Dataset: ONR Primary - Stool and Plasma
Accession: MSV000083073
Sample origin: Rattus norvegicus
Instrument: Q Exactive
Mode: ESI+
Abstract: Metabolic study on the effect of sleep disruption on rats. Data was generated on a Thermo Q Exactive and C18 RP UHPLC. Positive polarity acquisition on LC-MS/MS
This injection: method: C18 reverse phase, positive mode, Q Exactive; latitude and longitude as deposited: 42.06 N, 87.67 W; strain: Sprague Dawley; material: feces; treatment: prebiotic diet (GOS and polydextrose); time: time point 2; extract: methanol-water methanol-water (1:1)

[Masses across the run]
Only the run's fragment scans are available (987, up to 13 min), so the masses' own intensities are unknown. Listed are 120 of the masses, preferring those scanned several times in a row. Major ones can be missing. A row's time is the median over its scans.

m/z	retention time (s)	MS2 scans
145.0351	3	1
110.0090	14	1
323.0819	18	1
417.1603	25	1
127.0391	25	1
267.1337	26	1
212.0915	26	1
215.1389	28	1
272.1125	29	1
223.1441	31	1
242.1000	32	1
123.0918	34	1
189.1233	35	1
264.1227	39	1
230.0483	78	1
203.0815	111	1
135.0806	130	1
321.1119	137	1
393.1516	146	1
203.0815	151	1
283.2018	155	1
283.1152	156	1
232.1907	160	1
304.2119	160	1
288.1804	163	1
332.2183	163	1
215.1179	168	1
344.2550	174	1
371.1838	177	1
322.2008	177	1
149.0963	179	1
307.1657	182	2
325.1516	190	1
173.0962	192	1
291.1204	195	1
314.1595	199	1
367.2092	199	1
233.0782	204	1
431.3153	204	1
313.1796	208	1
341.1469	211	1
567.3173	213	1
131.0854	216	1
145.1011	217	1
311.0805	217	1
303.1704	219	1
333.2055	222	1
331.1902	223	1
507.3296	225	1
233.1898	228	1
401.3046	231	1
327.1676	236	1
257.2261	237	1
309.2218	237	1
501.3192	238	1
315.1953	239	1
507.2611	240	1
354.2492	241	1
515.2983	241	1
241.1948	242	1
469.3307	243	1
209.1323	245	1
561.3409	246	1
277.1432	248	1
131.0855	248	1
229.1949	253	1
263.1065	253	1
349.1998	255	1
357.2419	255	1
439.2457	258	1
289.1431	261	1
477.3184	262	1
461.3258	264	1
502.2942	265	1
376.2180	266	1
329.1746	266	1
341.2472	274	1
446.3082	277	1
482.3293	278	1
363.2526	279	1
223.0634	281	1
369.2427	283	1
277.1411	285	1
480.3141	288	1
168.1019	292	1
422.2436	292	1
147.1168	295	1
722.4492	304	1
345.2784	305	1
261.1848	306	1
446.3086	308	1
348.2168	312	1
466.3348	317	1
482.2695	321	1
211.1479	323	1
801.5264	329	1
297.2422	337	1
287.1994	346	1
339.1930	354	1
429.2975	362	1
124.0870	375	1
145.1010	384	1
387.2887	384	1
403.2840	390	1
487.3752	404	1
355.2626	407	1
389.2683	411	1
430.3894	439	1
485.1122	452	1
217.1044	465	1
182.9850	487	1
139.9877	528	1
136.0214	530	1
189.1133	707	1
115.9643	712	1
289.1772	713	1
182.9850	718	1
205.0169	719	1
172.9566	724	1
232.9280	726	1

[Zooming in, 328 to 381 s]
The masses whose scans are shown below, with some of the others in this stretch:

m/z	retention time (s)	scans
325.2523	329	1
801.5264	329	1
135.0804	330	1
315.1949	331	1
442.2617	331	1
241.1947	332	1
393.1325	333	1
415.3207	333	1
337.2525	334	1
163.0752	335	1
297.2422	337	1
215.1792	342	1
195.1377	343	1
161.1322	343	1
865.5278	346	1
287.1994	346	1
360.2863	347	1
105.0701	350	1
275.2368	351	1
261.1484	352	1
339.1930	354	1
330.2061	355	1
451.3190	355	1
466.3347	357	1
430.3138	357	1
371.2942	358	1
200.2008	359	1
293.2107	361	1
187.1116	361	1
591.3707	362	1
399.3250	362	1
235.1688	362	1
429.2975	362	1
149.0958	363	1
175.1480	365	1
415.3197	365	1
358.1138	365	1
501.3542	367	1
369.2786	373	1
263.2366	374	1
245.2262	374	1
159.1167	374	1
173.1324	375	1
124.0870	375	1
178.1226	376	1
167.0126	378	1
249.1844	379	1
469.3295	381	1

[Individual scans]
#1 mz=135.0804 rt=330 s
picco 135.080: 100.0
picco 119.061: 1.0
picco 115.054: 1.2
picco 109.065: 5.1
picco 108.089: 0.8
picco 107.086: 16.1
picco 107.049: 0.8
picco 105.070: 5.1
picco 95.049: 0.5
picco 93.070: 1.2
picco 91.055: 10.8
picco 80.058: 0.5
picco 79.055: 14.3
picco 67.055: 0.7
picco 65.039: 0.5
Ion formula C9H11O+; adduct and structure open.
Peak assignments: 135.080 precursor; 109.065 C7H9O+ (loss of C2H2); 107.086 C8H11+ (loss of CO); 107.049 C7H7O+ (loss of C2H4); 105.070 C8H9+ (loss of CH2O); 93.070 C7H9+ (loss of C2H2O); 91.055 C7H7+ (loss of C2H4O); 79.055 C6H7+ (loss of C3H4O); 67.055 C5H7+ (loss of C4H4O)

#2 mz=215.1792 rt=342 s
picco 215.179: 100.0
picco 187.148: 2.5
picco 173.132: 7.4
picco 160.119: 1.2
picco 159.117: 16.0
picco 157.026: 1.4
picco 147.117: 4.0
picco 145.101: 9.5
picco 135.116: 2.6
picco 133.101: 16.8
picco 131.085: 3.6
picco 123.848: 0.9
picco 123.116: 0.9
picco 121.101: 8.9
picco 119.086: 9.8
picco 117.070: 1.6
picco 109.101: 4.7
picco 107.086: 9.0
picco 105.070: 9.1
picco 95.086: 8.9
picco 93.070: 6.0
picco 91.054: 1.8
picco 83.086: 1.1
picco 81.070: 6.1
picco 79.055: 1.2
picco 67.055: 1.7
Ion formula C16H23+; adduct and structure open.
Peak assignments: 215.179 precursor; 187.148 C14H19+ (loss of C2H4); 173.132 C13H17+ (loss of C3H6); 159.117 C12H15+ (loss of C4H8); 147.117 C11H15+ (loss of C5H8); 145.101 C11H13+ (loss of C5H10); 135.116 C10H15+ (loss of C6H8); 133.101 C10H13+ (loss of C6H10); 131.085 C10H11+ (loss of C6H12); 123.116 C9H15+ (loss of C7H8); 121.101 C9H13+ (loss of C7H10); 119.086 C9H11+ (loss of C7H12); 117.070 C9H9+ (loss of C7H14); 109.101 C8H13+; 107.086 C8H11+; 105.070 C8H9+; 95.086 C7H11+; 93.070 C7H9+; 91.054 C7H7+; 83.086 C6H11+; 81.070 C6H9+; 79.055 C6H7+; 67.055 C5H7+

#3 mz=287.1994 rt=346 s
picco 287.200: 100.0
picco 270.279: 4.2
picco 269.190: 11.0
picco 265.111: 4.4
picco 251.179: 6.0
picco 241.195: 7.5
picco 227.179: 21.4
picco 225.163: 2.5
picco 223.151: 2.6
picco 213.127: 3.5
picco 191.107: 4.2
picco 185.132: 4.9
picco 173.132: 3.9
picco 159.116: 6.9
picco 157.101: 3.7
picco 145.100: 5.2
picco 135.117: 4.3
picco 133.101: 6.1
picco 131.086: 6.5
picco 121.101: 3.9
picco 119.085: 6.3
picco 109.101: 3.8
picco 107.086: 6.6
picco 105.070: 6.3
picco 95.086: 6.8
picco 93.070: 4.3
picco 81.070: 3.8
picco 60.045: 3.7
Ion formula C19H27O2+; adduct and structure open.
Peak assignments: 287.200 precursor; 269.190 C19H25O+ (loss of H2O); 251.179 C19H23+ (loss of 2 H2O); 241.195 C18H25+ (loss of CH2O2); 227.179 C17H23+ (loss of C2H4O2); 225.163 C17H21+ (loss of C2H6O2); 213.127 C15H17O+ (loss of C4H10O); 191.107 C12H15O2+ (loss of C7H12); 185.132 C14H17+; 173.132 C13H17+; 159.116 C12H15+; 157.101 C12H13+; 145.100 C11H13+; 135.117 C10H15+; 133.101 C10H13+; 131.086 C10H11+; 121.101 C9H13+; 119.085 C9H11+; 109.101 C8H13+; 107.086 C8H11+; 105.070 C8H9+; 95.086 C7H11+; 93.070 C7H9+; 81.070 C6H9+

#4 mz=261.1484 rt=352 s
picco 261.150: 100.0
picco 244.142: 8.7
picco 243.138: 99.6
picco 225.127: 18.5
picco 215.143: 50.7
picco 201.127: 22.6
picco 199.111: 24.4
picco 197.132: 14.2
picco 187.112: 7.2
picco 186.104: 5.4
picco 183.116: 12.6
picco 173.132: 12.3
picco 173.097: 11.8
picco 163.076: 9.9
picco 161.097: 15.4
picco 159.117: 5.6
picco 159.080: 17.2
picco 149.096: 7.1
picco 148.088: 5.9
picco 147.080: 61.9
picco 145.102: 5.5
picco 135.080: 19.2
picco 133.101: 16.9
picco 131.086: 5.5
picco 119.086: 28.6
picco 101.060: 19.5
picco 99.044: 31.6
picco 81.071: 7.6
Likely formula C16H20O3 ([M+H]+, ion C16H21O3+).
Peak assignments: 261.150 precursor; 243.138 C16H19O2+ (loss of H2O); 225.127 C16H17O+ (loss of 2 H2O); 215.143 C15H19O+ (loss of CH2O2); 201.127 C14H17O+ (loss of C2H4O2); 199.111 C14H15O+ (loss of C2H6O2); 197.132 C15H17+ (loss of CH2O2 + H2O); 187.112 C13H15O+ (loss of C3H6O2); 183.116 C14H15+ (loss of C2H6O3); 173.132 C13H17+ (loss of C3H4O3); 173.097 C12H13O+ (loss of C4H8O2); 163.076 C10H11O2+ (loss of C6H10O); 161.097 C11H13O+; 159.117 C12H15+; 159.080 C11H11O+; 149.096 C10H13O+; 147.080 C10H11O+; 145.102 C11H13+; 135.080 C9H11O+; 133.101 C10H13+; 131.086 C10H11+; 119.086 C9H11+; 101.060 C5H9O2+; 99.044 C5H7O2+; 81.071 C6H9+
Chance of each structure: CC(O)C=CC1C=CC(=O)C1=CCCCCCC(=O)O as [M+H-H2O]+: 0.06; CC=CCC1C=CC(=O)C1=CCC1CCCC(=O)O1 as [M+H]+: 0.05; something else: 0.89

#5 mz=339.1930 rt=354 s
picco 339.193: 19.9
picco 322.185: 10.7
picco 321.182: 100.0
Likely formula C20H28O3 ([M+Na]+, ion C20H28NaO3+).
Peak assignments: 339.193 precursor; 321.182 C20H26NaO2+ (loss of H2O)
Chance of each structure for C20H28O3 [M+Na]+: CC(C)(O)c1ccc2c(c1)CCC1C(C)(C(=O)O)CCCC21C: 0.46; CC(C)c1ccc2c(c1)C(O)CC1C(C)(C(=O)O)CCCC21C: 0.10; something else: 0.44

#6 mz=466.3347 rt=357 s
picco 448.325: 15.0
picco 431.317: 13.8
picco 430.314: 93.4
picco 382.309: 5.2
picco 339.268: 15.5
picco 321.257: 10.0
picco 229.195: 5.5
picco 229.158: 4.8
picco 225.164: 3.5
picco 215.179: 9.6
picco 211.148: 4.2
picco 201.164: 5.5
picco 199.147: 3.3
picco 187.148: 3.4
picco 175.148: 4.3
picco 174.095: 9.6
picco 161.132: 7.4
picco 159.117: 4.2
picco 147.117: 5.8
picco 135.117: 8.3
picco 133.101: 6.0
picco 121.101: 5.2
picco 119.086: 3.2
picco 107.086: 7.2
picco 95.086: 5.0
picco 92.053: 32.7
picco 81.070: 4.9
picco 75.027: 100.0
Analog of Met-HDCA (CSCCC(NC(=O)CCC(C)C1CCC2C3CC(O)C4CC(O)CCC4(C)C3CCC12C)C(=O)O); mass difference -58.0055, -C2H2O2. Likely C27H47NO3S, observed as [M+H]+. The scaffold is a hypothesis.
Peak assignments: 448.325 C27H46NO2S+ (loss of H2O); 430.314 C27H44NOS+ (loss of 2 H2O); 339.268 C24H35O+; 321.257 C24H33+; 229.158 C16H21O+; 225.164 C17H21+; 215.179 C16H23+; 211.148 C16H19+; 201.164 C15H21+; 199.147 C15H19+; 187.148 C14H19+; 175.148 C13H19+; 174.095 C8H16NOS+; 161.132 C12H17+; 159.117 C12H15+; 147.117 C11H15+; 135.117 C10H15+; 133.101 C10H13+; 121.101 C9H13+; 119.086 C9H11+; 107.086 C8H11+; 95.086 C7H11+; 92.053 C3H10NS+; 81.070 C6H9+; 75.027 C3H7S+

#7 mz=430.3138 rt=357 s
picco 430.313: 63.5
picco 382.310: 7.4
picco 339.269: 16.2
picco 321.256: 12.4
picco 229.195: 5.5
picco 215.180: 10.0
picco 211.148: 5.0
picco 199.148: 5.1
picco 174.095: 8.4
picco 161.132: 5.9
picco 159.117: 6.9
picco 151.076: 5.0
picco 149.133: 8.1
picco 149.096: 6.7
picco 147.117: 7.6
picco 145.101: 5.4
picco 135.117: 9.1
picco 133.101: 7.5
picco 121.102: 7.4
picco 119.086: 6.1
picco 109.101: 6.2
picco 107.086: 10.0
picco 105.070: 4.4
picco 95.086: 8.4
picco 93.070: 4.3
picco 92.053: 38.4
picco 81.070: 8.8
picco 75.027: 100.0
Comes out with scan 6, and the two masses fit one molecule, C27H47NO3S, as [M+H]+ there and [M+H-2H2O]+ here. So this ion is probably C27H44NOS+.
Peak assignments: 430.313 precursor; 382.310 C26H40NO+ (loss of CH4S); 339.269 C24H35O+ (loss of C3H9NS); 229.195 C17H25+; 215.180 C16H23+; 211.148 C16H19+; 199.148 C15H19+; 174.095 C8H16NOS+; 161.132 C12H17+; 159.117 C12H15+; 149.133 C11H17+; 149.096 C10H13O+; 147.117 C11H15+; 145.101 C11H13+; 135.117 C10H15+; 133.101 C10H13+; 121.102 C9H13+; 119.086 C9H11+; 109.101 C8H13+; 107.086 C8H11+; 105.070 C8H9+; 95.086 C7H11+; 93.070 C7H9+; 92.053 C3H10NS+; 81.070 C6H9+; 75.027 C3H7S+

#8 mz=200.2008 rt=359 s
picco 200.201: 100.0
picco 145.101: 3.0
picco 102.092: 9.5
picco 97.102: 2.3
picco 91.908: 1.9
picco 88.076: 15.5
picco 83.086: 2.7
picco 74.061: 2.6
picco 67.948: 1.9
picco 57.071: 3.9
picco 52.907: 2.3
Likely formula C12H25NO ([M+H]+, ion C12H26NO+). Class: Fatty Acyls.
Peak assignments: 200.201 precursor; 102.092 C5H12NO+ (loss of C7H14); 97.102 C7H13+; 88.076 C4H10NO+; 83.086 C6H11+; 74.061 C3H8NO+; 57.071 C4H9+
Chance of each structure for C12H25NO [M+H]+: Dodecanamide, CCCCCCCCCCCC(N)=O: 0.38; N,N-Dimethyldecanamide, CCCCCCCCCC(=O)N(C)C: 0.06; something else: 0.56

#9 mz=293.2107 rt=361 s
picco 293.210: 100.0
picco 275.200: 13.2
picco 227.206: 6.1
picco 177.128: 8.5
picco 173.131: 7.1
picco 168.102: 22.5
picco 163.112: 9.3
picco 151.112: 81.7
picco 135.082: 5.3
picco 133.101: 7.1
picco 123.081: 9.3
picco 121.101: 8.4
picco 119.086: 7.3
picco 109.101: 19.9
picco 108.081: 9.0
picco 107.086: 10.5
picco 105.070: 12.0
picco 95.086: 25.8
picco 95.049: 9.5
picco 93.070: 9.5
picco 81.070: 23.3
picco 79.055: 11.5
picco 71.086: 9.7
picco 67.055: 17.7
Ion formula C18H29O3+; adduct and structure open.
Peak assignments: 293.210 precursor; 275.200 C18H27O2+ (loss of H2O); 177.128 C12H17O+; 163.112 C11H15O+; 151.112 C10H15O+; 133.101 C10H13+; 123.081 C8H11O+; 121.101 C9H13+; 119.086 C9H11+; 109.101 C8H13+; 107.086 C8H11+; 105.070 C8H9+; 95.086 C7H11+; 95.049 C6H7O+; 93.070 C7H9+; 81.070 C6H9+; 79.055 C6H7+; 71.086 C5H11+; 67.055 C5H7+

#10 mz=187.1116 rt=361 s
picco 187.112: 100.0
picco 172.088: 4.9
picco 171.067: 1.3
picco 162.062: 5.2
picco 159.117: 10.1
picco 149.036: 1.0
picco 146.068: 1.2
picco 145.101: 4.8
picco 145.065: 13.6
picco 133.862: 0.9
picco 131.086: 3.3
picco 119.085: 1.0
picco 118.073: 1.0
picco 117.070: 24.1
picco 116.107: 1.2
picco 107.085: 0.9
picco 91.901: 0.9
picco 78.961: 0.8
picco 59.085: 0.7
Ion formula C13H15O+; adduct and structure open.
Peak assignments: 187.112 precursor; 172.088 C12H12O+•; 159.117 C12H15+ (loss of CO); 145.101 C11H13+ (loss of C2H2O); 145.065 C10H9O+ (loss of C3H6); 131.086 C10H11+ (loss of C3H4O); 119.085 C9H11+ (loss of C4H4O); 117.070 C9H9+ (loss of C4H6O)

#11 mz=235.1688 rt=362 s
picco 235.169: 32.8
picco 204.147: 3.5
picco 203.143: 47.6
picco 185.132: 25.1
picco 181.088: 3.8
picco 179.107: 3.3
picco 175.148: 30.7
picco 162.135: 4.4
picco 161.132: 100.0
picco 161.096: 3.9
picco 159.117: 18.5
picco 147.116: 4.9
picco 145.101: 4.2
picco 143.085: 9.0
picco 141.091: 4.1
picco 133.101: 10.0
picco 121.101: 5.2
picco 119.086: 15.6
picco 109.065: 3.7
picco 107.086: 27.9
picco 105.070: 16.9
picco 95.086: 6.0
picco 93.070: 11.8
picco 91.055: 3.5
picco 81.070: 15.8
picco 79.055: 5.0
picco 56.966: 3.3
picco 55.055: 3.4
Ion formula C15H23O2+; adduct and structure open.
Peak assignments: 235.169 precursor; 203.143 C14H19O+ (loss of CH4O); 185.132 C14H17+; 175.148 C13H19+ (loss of C2H4O2); 161.132 C12H17+ (loss of C3H6O2); 159.117 C12H15+ (loss of C3H8O2); 147.116 C11H15+ (loss of C4H8O2); 145.101 C11H13+ (loss of C4H10O2); 141.091 C8H13O2+ (loss of C7H10); 133.101 C10H13+; 121.101 C9H13+; 119.086 C9H11+; 107.086 C8H11+; 105.070 C8H9+; 95.086 C7H11+; 93.070 C7H9+; 81.070 C6H9+; 79.055 C6H7+

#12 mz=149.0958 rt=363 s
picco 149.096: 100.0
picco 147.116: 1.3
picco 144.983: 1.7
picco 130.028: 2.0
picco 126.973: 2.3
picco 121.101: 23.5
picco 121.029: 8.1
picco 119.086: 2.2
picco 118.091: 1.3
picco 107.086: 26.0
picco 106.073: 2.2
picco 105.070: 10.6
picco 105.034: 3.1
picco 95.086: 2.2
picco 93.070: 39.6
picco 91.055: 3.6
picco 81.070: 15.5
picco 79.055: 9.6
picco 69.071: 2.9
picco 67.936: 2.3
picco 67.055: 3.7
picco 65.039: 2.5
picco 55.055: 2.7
Ion formula C10H13O+; adduct and structure open.
Peak assignments: 149.096 precursor; 121.101 C9H13+ (loss of CO); 119.086 C9H11+ (loss of CH2O); 107.086 C8H11+ (loss of C2H2O); 105.070 C8H9+ (loss of C2H4O); 105.034 C7H5O+ (loss of C3H8); 95.086 C7H11+ (loss of C3H2O); 93.070 C7H9+ (loss of C3H4O); 91.055 C7H7+ (loss of C3H6O); 81.070 C6H9+ (loss of C4H4O); 79.055 C6H7+ (loss of C4H6O); 69.071 C5H9+ (loss of C5H4O); 67.055 C5H7+ (loss of C5H6O); 65.039 C5H5+ (loss of C5H8O); 55.055 C4H7+ (loss of C6H6O)

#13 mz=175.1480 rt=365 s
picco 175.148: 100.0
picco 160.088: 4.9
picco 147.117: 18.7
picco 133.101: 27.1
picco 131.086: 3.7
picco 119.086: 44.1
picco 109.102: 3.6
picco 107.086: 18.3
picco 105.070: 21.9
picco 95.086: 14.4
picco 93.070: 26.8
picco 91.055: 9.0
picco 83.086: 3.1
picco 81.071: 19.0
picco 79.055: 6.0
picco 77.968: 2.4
Ion formula C13H19+; adduct and structure open.
Peak assignments: 175.148 precursor; 147.117 C11H15+ (loss of C2H4); 133.101 C10H13+ (loss of C3H6); 131.086 C10H11+ (loss of C3H8); 119.086 C9H11+ (loss of C4H8); 109.102 C8H13+ (loss of C5H6); 107.086 C8H11+ (loss of C5H8); 105.070 C8H9+ (loss of C5H10); 95.086 C7H11+ (loss of C6H8); 93.070 C7H9+ (loss of C6H10); 91.055 C7H7+ (loss of C6H12); 83.086 C6H11+ (loss of C7H8); 81.071 C6H9+ (loss of C7H10); 79.055 C6H7+ (loss of C7H12)

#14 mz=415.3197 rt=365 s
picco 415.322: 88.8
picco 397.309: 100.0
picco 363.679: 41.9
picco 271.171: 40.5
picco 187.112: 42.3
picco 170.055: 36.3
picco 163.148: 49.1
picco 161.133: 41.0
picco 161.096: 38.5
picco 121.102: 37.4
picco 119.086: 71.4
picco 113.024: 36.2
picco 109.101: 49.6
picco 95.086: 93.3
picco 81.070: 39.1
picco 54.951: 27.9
Ion formula C27H43O3+; adduct and structure open.
Peak assignments: 415.322 precursor; 397.309 C27H41O2+ (loss of H2O); 187.112 C13H15O+; 163.148 C12H19+; 161.133 C12H17+; 161.096 C11H13O+; 121.102 C9H13+; 119.086 C9H11+; 113.024 C5H5O3+; 109.101 C8H13+; 95.086 C7H11+; 81.070 C6H9+

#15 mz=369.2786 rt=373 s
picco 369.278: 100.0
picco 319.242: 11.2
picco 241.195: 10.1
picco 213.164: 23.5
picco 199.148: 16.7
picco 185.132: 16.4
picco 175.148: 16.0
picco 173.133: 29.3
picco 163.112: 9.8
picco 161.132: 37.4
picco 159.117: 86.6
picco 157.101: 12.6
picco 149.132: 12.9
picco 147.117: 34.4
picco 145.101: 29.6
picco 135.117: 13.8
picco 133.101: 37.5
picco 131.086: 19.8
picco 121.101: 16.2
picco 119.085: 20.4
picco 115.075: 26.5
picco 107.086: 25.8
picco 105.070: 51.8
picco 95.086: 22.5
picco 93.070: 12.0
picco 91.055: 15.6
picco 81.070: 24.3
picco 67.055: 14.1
Ion formula C25H37O2+; adduct and structure open. Class: Steroids and steroid derivatives.
Peak assignments: 369.278 precursor; 319.242 C24H31+; 241.195 C18H25+; 213.164 C16H21+; 199.148 C15H19+; 185.132 C14H17+; 175.148 C13H19+; 173.133 C13H17+; 163.112 C11H15O+; 161.132 C12H17+; 159.117 C12H15+; 157.101 C12H13+; 149.132 C11H17+; 147.117 C11H15+; 145.101 C11H13+; 135.117 C10H15+; 133.101 C10H13+; 131.086 C10H11+; 121.101 C9H13+; 119.085 C9H11+; 115.075 C6H11O2+; 107.086 C8H11+; 105.070 C8H9+; 95.086 C7H11+; 93.070 C7H9+; 91.055 C7H7+; 81.070 C6H9+; 67.055 C5H7+

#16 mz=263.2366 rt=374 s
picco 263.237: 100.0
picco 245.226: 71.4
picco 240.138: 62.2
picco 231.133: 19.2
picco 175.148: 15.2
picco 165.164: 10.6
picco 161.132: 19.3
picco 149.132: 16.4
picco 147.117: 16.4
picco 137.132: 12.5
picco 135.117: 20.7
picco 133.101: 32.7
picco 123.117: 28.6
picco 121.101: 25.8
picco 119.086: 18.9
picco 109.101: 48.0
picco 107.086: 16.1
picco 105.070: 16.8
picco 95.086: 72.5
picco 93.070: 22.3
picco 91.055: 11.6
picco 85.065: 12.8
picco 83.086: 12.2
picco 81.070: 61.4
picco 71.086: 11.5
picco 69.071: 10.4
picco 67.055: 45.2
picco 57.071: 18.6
Ion formula C18H31O+; adduct and structure open. Class: Fatty Acyls.
Peak assignments: 263.237 precursor; 245.226 C18H29+ (loss of H2O); 175.148 C13H19+ (loss of C5H12O); 165.164 C12H21+ (loss of C6H10O); 161.132 C12H17+; 149.132 C11H17+; 147.117 C11H15+; 137.132 C10H17+; 135.117 C10H15+; 133.101 C10H13+; 123.117 C9H15+; 121.101 C9H13+; 119.086 C9H11+; 109.101 C8H13+; 107.086 C8H11+; 105.070 C8H9+; 95.086 C7H11+; 93.070 C7H9+; 91.055 C7H7+; 85.065 C5H9O+; 83.086 C6H11+; 81.070 C6H9+; 71.086 C5H11+; 69.071 C5H9+; 67.055 C5H7+; 57.071 C4H9+

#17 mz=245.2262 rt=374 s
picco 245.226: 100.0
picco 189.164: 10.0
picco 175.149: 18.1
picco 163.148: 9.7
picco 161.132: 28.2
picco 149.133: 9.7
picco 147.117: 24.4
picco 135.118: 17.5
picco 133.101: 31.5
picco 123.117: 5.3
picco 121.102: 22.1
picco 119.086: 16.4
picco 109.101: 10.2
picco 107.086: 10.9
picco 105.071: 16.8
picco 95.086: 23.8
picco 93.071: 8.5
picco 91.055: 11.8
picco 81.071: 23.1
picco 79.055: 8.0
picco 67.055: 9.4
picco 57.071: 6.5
Ion formula C18H29+; adduct and structure open.
Peak assignments: 245.226 precursor; 189.164 C14H21+ (loss of C4H8); 175.149 C13H19+ (loss of C5H10); 163.148 C12H19+ (loss of C6H10); 161.132 C12H17+ (loss of C6H12); 149.133 C11H17+ (loss of C7H12); 147.117 C11H15+ (loss of C7H14); 135.118 C10H15+; 133.101 C10H13+; 123.117 C9H15+; 121.102 C9H13+; 119.086 C9H11+; 109.101 C8H13+; 107.086 C8H11+; 105.071 C8H9+; 95.086 C7H11+; 93.071 C7H9+; 91.055 C7H7+; 81.071 C6H9+; 79.055 C6H7+; 67.055 C5H7+; 57.071 C4H9+

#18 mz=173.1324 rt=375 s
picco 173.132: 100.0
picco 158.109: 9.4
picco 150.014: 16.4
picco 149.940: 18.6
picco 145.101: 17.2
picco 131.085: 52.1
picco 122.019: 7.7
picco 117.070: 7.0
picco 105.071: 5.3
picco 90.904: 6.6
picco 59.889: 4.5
Ion formula C13H17+; adduct and structure open.
Peak assignments: 173.132 precursor; 158.109 C12H14+•; 145.101 C11H13+ (loss of C2H4); 131.085 C10H11+ (loss of C3H6); 117.070 C9H9+ (loss of C4H8); 105.071 C8H9+ (loss of C5H8)
Chance of each structure: 1,4,4-trimethyl-2,3-dihydronaphthalen-1-ol, CC1(C)CCC(C)(O)c2ccccc21 as [M+H-H2O]+: 0.18; 1,1,6-Trimethyl-1,2-dihydronaphthalene, Cc1ccc2c(c1)C=CCC2(C)C as [M+H]+: 0.06; 2-(5,6,7,8-tetrahydronaphthalen-2-yl)propan-2-ol, CC(C)(O)c1ccc2c(c1)CCCC2 as [M+H-H2O]+: 0.05; something else: 0.71

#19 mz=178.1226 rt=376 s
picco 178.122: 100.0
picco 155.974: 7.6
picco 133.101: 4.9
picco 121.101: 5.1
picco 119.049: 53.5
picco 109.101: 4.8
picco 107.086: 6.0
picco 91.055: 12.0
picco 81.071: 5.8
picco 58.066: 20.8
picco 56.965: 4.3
Ion formula C11H16NO+; adduct and structure open.
Peak assignments: 178.122 precursor; 133.101 C10H13+ (loss of CH3NO); 121.101 C9H13+ (loss of C2H3NO); 119.049 C8H7O+ (loss of C3H9N); 109.101 C8H13+ (loss of C3H3NO); 107.086 C8H11+ (loss of C3H5NO); 91.055 C7H7+ (loss of C4H9NO); 81.071 C6H9+ (loss of C5H7NO); 58.066 C3H8N+
Chance of each structure for C11H16NO [M]+: (3-formylphenyl)methyl-trimethylazanium, C[N+](C)(C)Cc1cccc(C=O)c1: 0.34; (2-formylphenyl)methyl-trimethylazanium, C[N+](C)(C)Cc1ccccc1C=O: 0.27; trimethyl(phenacyl)azanium, C[N+](C)(C)CC(=O)c1ccccc1: 0.16; (4-formylphenyl)methyl-trimethylazanium, C[N+](C)(C)Cc1ccc(C=O)cc1: 0.04; something else: 0.19

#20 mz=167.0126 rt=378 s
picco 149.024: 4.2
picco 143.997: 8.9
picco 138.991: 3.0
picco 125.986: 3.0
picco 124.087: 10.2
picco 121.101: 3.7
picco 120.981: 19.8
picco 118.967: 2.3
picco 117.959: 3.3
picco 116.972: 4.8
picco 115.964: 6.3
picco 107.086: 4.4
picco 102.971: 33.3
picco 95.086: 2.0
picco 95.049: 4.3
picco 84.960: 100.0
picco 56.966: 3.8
Reads as inorganic or metal-containing ion.

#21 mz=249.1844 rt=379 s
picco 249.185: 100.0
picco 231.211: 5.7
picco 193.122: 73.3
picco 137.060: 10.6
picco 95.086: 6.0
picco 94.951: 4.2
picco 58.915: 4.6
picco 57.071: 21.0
[M+H]+ of C16H24O2, probably 3',5'-Bis(tert-butyl)-4'-hydroxyacetophenone, CC(=O)c1cc(C(C)(C)C)c(O)c(C(C)(C)C)c1.
Peak assignments: 249.185 precursor; 193.122 C12H17O2+ (*c1cc(C(C)=O)cc(C(C)(C)C)c1O); 137.060 C8H9O2+; 95.086 C7H11+; 57.071 C4H9+ (*C(C)(C)C)
Chance of each structure for C16H24O2 [M+H]+: 3',5'-Bis(tert-butyl)-4'-hydroxyacetophenone, CC(=O)c1cc(C(C)(C)C)c(O)c(C(C)(C)C)c1: 0.75; 1-(3,5-ditert-butyl-2-hydroxyphenyl)ethanone, CC(=O)c1cc(C(C)(C)C)cc(C(C)(C)C)c1O: 0.03; 7-tert-butyl-2,2,8-trimethyl-3,4-dihydrochromen-6-ol, Cc1c2c(cc(O)c1C(C)(C)C)CCC(C)(C)O2: 0.03; something else: 0.19

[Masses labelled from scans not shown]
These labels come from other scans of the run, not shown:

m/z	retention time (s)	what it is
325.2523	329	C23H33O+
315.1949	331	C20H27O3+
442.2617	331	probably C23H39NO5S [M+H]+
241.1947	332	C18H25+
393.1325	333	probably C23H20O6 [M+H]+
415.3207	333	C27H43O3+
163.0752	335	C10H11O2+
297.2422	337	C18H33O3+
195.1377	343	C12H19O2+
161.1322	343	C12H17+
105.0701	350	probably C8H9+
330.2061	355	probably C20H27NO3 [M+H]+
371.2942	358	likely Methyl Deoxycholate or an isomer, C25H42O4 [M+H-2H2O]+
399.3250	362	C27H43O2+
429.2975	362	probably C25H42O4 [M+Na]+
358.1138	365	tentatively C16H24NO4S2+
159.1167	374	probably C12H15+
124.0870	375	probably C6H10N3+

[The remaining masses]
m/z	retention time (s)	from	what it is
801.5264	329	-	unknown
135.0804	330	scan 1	C9H11O+
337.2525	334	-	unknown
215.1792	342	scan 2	C16H23+
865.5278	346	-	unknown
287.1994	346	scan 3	C19H27O2+
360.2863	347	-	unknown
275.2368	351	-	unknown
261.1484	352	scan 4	probably C16H20O3 [M+H]+
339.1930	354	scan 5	probably C20H28O3 [M+Na]+
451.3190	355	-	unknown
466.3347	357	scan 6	probably C27H47NO3S [M+H]+
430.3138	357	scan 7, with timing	probably [M+H-2H2O]+ of the molecule that gives 466.3347 (C27H47NO3S)
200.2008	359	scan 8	probably C12H25NO [M+H]+
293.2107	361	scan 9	C18H29O3+
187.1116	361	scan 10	C13H15O+
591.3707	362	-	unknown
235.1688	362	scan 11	C15H23O2+
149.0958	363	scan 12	C10H13O+
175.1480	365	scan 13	C13H19+
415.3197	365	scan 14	C27H43O3+
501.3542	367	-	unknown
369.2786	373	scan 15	C25H37O2+
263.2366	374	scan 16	C18H31O+
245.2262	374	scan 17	C18H29+
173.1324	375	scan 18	C13H17+
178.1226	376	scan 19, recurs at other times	C11H16NO+ (perhaps background, or a peak's tail)
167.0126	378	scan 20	probably an inorganic or metal-containing ion
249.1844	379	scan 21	likely 3',5'-Bis(tert-butyl)-4'-hydroxyacetophenone, C16H24O2 [M+H]+, usually a lab contaminant
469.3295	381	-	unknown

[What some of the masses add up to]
- At 357 s, 2 masses probably come from one molecule, C27H47NO3S: 466.3347 [M+H]+ and 430.3138 [M+H-2H2O]+.